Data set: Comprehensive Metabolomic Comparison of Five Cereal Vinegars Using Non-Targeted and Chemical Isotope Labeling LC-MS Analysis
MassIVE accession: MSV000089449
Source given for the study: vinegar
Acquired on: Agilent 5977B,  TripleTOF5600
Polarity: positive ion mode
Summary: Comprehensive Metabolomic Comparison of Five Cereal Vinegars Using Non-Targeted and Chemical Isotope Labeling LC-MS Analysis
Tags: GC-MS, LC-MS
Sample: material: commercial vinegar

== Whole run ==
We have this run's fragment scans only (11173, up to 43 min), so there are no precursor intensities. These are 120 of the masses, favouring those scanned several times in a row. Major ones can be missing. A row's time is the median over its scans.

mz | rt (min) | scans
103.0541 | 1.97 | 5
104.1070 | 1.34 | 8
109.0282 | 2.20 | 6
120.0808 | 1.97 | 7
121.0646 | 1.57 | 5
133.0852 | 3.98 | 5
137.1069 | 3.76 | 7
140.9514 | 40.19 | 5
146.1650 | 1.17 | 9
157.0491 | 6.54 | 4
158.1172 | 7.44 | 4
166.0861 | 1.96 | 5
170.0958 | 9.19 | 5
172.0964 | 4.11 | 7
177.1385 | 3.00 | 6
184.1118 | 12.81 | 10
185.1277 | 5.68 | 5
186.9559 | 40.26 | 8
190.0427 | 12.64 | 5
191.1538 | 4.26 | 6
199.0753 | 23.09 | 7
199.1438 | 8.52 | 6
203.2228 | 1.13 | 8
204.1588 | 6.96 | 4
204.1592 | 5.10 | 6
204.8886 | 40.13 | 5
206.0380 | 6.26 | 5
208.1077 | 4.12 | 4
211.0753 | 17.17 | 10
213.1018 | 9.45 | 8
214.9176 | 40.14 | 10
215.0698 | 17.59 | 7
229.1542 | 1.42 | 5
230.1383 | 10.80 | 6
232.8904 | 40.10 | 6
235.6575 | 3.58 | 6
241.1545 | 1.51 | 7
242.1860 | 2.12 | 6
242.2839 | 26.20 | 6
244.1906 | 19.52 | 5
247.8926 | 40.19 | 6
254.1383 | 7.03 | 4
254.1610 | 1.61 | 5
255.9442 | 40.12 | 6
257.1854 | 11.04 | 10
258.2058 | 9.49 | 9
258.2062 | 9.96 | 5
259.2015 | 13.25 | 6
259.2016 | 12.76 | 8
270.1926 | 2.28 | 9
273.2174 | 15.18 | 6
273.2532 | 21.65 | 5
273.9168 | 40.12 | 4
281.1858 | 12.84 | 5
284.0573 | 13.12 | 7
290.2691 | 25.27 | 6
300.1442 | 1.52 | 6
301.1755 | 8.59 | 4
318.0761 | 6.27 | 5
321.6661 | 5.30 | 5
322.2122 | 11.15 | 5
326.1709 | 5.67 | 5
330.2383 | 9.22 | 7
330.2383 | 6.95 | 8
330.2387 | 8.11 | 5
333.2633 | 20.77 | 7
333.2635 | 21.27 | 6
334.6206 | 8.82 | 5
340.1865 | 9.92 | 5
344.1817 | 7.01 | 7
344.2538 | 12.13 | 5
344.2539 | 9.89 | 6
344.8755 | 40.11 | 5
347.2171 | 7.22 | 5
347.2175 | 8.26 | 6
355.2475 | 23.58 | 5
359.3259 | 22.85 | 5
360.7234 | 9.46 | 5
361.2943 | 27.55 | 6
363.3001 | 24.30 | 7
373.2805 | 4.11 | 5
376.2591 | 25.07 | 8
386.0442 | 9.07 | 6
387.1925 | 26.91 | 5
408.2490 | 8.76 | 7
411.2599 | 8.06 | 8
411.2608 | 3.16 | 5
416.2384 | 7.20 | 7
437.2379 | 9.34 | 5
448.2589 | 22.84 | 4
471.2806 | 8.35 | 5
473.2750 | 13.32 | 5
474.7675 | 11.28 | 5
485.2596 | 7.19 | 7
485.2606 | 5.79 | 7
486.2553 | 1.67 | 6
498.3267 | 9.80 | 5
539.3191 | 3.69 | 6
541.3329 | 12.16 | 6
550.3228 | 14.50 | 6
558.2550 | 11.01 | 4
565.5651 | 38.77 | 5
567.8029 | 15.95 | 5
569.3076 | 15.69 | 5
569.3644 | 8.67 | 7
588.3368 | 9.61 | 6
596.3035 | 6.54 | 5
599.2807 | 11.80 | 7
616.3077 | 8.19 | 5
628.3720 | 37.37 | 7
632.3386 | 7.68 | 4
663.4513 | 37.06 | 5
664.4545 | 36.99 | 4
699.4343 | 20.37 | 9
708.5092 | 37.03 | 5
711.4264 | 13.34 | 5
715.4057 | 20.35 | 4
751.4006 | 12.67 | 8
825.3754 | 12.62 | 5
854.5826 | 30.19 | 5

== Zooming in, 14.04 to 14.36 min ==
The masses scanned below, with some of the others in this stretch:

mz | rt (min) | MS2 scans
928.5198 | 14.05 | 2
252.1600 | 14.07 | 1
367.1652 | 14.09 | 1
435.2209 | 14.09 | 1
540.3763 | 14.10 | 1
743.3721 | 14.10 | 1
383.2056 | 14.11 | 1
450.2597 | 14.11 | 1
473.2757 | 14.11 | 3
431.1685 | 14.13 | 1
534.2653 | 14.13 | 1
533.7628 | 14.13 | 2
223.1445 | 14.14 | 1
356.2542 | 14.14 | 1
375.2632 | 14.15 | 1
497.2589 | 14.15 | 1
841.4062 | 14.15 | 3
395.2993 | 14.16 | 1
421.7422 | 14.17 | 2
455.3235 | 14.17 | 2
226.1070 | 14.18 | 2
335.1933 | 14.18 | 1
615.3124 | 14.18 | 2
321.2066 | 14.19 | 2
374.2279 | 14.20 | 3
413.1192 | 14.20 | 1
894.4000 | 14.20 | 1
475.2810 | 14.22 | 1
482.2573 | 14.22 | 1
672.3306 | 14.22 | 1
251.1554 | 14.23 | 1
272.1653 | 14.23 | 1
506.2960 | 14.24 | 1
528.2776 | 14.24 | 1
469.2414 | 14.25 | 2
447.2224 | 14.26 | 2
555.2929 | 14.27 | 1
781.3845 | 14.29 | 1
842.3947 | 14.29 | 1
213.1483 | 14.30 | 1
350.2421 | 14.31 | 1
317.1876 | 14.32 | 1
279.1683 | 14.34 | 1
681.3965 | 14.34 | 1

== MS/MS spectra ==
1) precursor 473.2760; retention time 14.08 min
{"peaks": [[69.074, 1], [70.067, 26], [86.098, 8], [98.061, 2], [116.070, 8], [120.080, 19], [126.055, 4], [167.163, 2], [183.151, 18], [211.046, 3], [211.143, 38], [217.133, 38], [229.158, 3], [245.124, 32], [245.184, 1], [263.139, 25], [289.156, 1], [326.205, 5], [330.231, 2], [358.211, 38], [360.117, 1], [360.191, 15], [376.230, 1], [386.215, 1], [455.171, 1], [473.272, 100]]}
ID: By mass alone: 116.070 C5H10NO2+, 98.061 C5H8NO+, 86.098 C5H12N+. Commonly read as 86.098 (leucine or isoleucine immonium), though other structures fit.

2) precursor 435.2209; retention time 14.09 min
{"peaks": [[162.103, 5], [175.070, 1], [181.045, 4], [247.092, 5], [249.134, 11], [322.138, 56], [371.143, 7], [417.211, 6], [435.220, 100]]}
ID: Tentative formulas, best first: C19H32N4NaO6+, score 0.19. Losses from the precursor: H2O to 417.211.

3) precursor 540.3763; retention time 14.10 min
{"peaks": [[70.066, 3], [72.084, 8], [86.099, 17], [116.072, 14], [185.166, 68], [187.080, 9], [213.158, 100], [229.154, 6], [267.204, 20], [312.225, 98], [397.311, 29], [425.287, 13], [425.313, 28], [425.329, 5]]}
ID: Ion C27H50N5O6+, likely [M+H]+ of C27H49N5O6; structure open.
Assigned peaks:
116.072 C5H10NO2+
185.166 C10H21N2O+
229.154 C11H21N2O3+
267.204 C10H27N4O4+
312.225 C11H30N5O5+
397.311 C25H39N3O+•
425.287 C24H41O6+
425.313 C22H41N4O4+

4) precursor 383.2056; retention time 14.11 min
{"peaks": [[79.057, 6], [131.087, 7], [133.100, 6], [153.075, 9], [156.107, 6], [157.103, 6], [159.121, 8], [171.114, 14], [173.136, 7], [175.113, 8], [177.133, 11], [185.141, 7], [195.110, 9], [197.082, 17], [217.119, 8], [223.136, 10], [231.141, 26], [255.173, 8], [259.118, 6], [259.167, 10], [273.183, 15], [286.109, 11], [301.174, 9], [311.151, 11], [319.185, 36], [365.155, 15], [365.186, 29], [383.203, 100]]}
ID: By mass alone: 157.103 C12H13+.

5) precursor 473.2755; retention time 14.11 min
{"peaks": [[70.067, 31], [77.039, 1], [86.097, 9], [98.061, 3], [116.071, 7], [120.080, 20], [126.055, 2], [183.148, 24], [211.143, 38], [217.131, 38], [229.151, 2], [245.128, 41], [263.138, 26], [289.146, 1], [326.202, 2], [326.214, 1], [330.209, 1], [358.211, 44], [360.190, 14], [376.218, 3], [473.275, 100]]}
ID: Ion C25H37N4O5+, likely [M+H]+ of C25H36N4O5; structure open. Likely class: Polypeptides.
Possible structures for C25H36N4O5 [M+H]+ (probability):
CC(C)CC(N)C(=O)N1CCCC1C(=O)NC(Cc1ccccc1)C(=O)N1CCCC1C(=O)O (in silico), p=12%
CCC(C)C(N)C(=O)N1CCCC1C(=O)NC(Cc1ccccc1)C(=O)N1CCCC1C(=O)O (in silico), p=6%
something else, p=82%
Assigned peaks:
86.097 C5H12N+
98.061 C5H8NO+
116.071 C5H10NO2+
120.080 C8H10N+
126.055 C6H8NO2+
245.128 C14H17N2O2+
263.138 C14H19N2O3+
358.211 C20H28N3O3+
360.190 C19H26N3O4+
473.275 C25H37N4O5+ (precursor)

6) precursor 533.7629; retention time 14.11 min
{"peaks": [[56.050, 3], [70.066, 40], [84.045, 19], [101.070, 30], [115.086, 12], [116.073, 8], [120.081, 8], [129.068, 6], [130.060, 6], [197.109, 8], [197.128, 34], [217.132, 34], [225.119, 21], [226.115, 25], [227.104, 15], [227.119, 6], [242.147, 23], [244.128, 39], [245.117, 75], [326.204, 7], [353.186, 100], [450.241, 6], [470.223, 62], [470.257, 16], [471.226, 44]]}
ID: By mass alone: 120.081 C8H10N+, 115.086 C5H11N2O+, 101.070 C4H9N2O+, 84.045 C4H6NO+, 70.066 C4H8N+. Commonly read as 84.045 (glutamate or glutamine fragment), 70.066 (proline immonium), though other structures fit.

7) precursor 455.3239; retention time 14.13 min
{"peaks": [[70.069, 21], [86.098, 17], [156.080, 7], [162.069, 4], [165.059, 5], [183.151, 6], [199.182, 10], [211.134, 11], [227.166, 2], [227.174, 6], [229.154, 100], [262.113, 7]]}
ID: Ion C23H43N4O5+, likely [M+H]+ of C23H42N4O5; structure open. Likely class: Polypeptides.
Assigned peaks:
86.098 C5H12N+
199.182 C11H23N2O+
211.134 C12H19O3+
227.174 C12H23N2O2+
229.154 C11H21N2O3+

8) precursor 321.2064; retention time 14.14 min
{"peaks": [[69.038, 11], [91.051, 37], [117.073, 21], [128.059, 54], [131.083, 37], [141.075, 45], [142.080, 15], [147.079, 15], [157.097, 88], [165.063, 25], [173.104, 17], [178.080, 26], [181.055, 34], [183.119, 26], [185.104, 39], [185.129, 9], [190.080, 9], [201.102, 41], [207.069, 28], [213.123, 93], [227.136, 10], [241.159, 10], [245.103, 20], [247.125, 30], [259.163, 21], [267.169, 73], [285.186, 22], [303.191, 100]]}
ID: Losses from the precursor: 2 H2O to 285.186.

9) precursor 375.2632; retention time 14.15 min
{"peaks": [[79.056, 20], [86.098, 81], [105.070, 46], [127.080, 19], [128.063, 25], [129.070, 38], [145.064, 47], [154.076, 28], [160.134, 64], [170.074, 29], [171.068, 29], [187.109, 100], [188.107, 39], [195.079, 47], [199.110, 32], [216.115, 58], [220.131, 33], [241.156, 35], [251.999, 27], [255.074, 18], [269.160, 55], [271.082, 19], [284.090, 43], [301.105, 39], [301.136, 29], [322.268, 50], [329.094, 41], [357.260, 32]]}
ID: By mass alone: 129.070 C10H9+, 105.070 C8H9+.

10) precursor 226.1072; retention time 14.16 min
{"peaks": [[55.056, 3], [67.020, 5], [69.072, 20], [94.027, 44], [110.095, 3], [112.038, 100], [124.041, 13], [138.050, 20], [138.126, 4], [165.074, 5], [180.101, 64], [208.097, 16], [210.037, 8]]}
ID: Best ion formula, uncertain: C11H16NO4+. The call may need more than this one scan. Much of the strong signal is not assigned to this ion.

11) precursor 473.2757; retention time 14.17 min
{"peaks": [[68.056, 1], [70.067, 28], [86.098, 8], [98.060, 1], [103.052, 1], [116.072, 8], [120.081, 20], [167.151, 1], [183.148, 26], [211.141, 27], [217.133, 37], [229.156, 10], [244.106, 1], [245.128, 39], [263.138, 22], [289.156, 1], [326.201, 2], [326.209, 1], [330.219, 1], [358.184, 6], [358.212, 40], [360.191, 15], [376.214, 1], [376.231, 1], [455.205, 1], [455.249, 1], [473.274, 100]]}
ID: Ion C25H37N4O5+, likely [M+H]+ of C25H36N4O5; structure open. Likely class: Polypeptides.
Possible structures for C25H36N4O5 [M+H]+ (probability):
CC(C)CC(N)C(=O)N1CCCC1C(=O)NC(Cc1ccccc1)C(=O)N1CCCC1C(=O)O (in silico), p=12%
CCC(C)C(N)C(=O)N1CCCC1C(=O)NC(Cc1ccccc1)C(=O)N1CCCC1C(=O)O (in silico), p=6%
something else, p=82%
Assigned peaks:
116.072 C5H10NO2+
120.081 C8H10N+
211.141 C6H19N4O4+
217.133 C13H17N2O+
229.156 C11H21N2O3+
245.128 C14H17N2O2+
263.138 C14H19N2O3+
358.212 C20H28N3O3+
360.191 C19H26N3O4+
473.274 C25H37N4O5+ (precursor)

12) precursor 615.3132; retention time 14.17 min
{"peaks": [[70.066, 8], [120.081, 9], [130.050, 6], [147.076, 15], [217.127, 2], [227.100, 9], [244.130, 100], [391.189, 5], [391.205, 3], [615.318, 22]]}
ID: Ion C30H43N6O8+, likely [M+H]+ of C30H42N6O8; structure open. Likely class: Polypeptides.
Possible structures for C30H42N6O8 [M+H]+ (probability):
CCC(C)C(NC(=O)C1CCC(=O)N1)C(=O)NC(Cc1ccccc1)C(=O)N1CCCC1C(=O)NC(CCC(N)=O)C(=O)O (in silico), p=14%
something else, p=86%
Assigned peaks:
70.066 C4H8N+
120.081 C8H10N+
130.050 C5H8NO3+
227.100 C5H15N4O6+
244.130 C10H18N3O4+
615.318 C30H43N6O8+ (precursor)

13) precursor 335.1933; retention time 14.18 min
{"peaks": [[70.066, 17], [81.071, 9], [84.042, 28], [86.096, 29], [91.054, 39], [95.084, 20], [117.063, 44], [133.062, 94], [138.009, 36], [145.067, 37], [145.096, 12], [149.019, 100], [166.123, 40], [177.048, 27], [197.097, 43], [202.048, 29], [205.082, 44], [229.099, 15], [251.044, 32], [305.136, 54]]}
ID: By mass alone: 91.054 C7H7+, 86.096 C5H12N+, 81.071 C6H9+, 70.066 C4H8N+. Commonly read as 91.054 (benzyl or tropylium), 86.096 (leucine or isoleucine immonium), 70.066 (proline immonium), though other structures fit.

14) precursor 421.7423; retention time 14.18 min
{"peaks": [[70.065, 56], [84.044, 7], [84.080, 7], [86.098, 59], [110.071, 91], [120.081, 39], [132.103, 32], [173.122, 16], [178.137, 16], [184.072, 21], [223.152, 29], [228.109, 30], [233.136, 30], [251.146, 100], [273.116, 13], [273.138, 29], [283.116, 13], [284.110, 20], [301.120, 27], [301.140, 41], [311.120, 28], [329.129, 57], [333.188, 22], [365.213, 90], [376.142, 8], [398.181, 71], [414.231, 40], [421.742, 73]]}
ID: By mass alone: 132.103 C6H14NO2+, 120.081 C8H10N+, 84.080 C5H10N+, 70.065 C4H8N+. Commonly read as 120.081 (phenylalanine immonium), 70.065 (proline immonium), though other structures fit.

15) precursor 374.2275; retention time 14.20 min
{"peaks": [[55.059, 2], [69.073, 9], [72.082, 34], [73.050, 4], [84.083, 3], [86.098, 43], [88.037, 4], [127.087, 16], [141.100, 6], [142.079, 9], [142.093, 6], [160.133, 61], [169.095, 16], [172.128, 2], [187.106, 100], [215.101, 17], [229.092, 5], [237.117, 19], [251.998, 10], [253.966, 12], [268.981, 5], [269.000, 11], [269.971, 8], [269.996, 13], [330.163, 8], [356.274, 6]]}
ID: Best ion formula, uncertain: C17H32N3O6+. The call may need more than this one scan.

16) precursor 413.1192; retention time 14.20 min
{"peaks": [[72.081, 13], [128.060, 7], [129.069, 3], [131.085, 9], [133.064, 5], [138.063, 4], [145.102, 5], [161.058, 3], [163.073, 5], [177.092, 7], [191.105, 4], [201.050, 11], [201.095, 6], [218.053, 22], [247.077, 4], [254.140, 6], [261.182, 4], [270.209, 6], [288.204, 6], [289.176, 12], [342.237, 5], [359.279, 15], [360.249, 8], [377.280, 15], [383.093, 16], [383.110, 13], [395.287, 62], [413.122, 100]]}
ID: Composition C20H22NaO8+; not identified further. This ion alone may not settle the call.

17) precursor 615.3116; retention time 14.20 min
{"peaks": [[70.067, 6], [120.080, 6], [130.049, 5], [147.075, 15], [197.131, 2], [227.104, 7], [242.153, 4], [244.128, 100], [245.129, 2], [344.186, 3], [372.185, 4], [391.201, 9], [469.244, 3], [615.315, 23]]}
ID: Ion C30H43N6O8+, likely [M+H]+ of C30H42N6O8; structure open.
Possible structures for C30H42N6O8 [M+H]+ (probability):
CCC(C)C(NC(=O)C1CCC(=O)N1)C(=O)NC(Cc1ccccc1)C(=O)N1CCCC1C(=O)NC(CCC(N)=O)C(=O)O (in silico), p=14%
something else, p=86%
Assigned peaks:
130.049 C5H8NO3+
372.185 C15H26N5O6+
615.315 C30H43N6O8+ (precursor)

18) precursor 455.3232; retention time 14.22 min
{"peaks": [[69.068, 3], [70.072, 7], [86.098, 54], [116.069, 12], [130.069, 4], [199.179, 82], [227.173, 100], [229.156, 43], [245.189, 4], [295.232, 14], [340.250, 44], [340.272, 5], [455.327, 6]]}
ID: Ion C23H43N4O5+, likely [M+H]+ of C23H42N4O5; structure open.

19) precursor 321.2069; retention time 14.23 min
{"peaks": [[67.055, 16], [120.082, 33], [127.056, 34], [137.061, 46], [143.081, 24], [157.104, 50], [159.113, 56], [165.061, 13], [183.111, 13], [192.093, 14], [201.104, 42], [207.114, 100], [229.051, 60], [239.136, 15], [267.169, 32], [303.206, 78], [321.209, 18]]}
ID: By mass alone: 137.061 C8H9O2+, 120.082 C8H10N+, 67.055 C5H7+. Commonly read as 120.082 (phenylalanine immonium), though other structures fit.

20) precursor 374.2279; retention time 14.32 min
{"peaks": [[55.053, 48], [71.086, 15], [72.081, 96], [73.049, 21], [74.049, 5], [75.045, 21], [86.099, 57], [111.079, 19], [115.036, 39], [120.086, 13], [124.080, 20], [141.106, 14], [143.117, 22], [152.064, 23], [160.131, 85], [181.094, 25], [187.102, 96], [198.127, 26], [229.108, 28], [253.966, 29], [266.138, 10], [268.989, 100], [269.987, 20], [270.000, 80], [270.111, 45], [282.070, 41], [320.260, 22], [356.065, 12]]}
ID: By mass alone: 75.045 C3H7O2+, 72.081 C4H10N+, 71.086 C5H11+, 55.053 C4H7+.

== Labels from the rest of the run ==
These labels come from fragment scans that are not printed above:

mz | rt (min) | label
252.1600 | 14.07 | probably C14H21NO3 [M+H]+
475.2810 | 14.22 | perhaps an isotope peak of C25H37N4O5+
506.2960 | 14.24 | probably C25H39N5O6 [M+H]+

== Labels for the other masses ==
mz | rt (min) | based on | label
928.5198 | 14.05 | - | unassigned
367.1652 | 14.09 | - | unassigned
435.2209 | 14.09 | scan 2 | unassigned
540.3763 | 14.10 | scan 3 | probably C27H49N5O6 [M+H]+
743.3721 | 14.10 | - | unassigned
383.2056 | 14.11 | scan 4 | unassigned
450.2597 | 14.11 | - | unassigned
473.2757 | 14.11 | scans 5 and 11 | probably C25H36N4O5 [M+H]+
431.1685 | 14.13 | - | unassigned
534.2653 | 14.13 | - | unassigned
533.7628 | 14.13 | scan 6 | unassigned
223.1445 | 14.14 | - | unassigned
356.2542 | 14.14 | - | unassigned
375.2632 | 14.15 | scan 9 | unassigned
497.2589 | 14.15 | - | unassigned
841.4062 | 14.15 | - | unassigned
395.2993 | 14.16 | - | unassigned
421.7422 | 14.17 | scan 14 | unassigned
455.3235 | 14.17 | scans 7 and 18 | probably C23H42N4O5 [M+H]+
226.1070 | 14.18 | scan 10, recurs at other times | tentatively C11H16NO4+ (the spectrum may be mixed) (perhaps background, or a peak's tail)
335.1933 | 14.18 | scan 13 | unassigned
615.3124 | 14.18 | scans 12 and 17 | probably C30H42N6O8 [M+H]+
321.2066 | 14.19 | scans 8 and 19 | unassigned
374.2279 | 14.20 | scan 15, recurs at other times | tentatively C17H32N3O6+ (perhaps background, or a peak's tail)
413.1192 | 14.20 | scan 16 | probably C20H22NaO8+
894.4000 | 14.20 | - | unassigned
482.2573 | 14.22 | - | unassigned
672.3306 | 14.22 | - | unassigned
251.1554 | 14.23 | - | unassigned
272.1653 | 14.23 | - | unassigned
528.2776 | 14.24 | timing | probably [M+Na]+ of the molecule that gives 506.2960 (C25H39N5O6)
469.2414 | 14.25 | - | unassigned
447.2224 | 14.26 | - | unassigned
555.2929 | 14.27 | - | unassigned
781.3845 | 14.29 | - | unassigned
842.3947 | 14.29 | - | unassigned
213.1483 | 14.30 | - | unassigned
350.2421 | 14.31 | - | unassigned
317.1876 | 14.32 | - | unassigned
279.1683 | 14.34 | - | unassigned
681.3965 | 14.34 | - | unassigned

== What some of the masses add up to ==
- At 14.24 min, 2 masses probably come from one molecule, C25H39N5O6: 506.2960 [M+H]+ and 528.2776 [M+Na]+.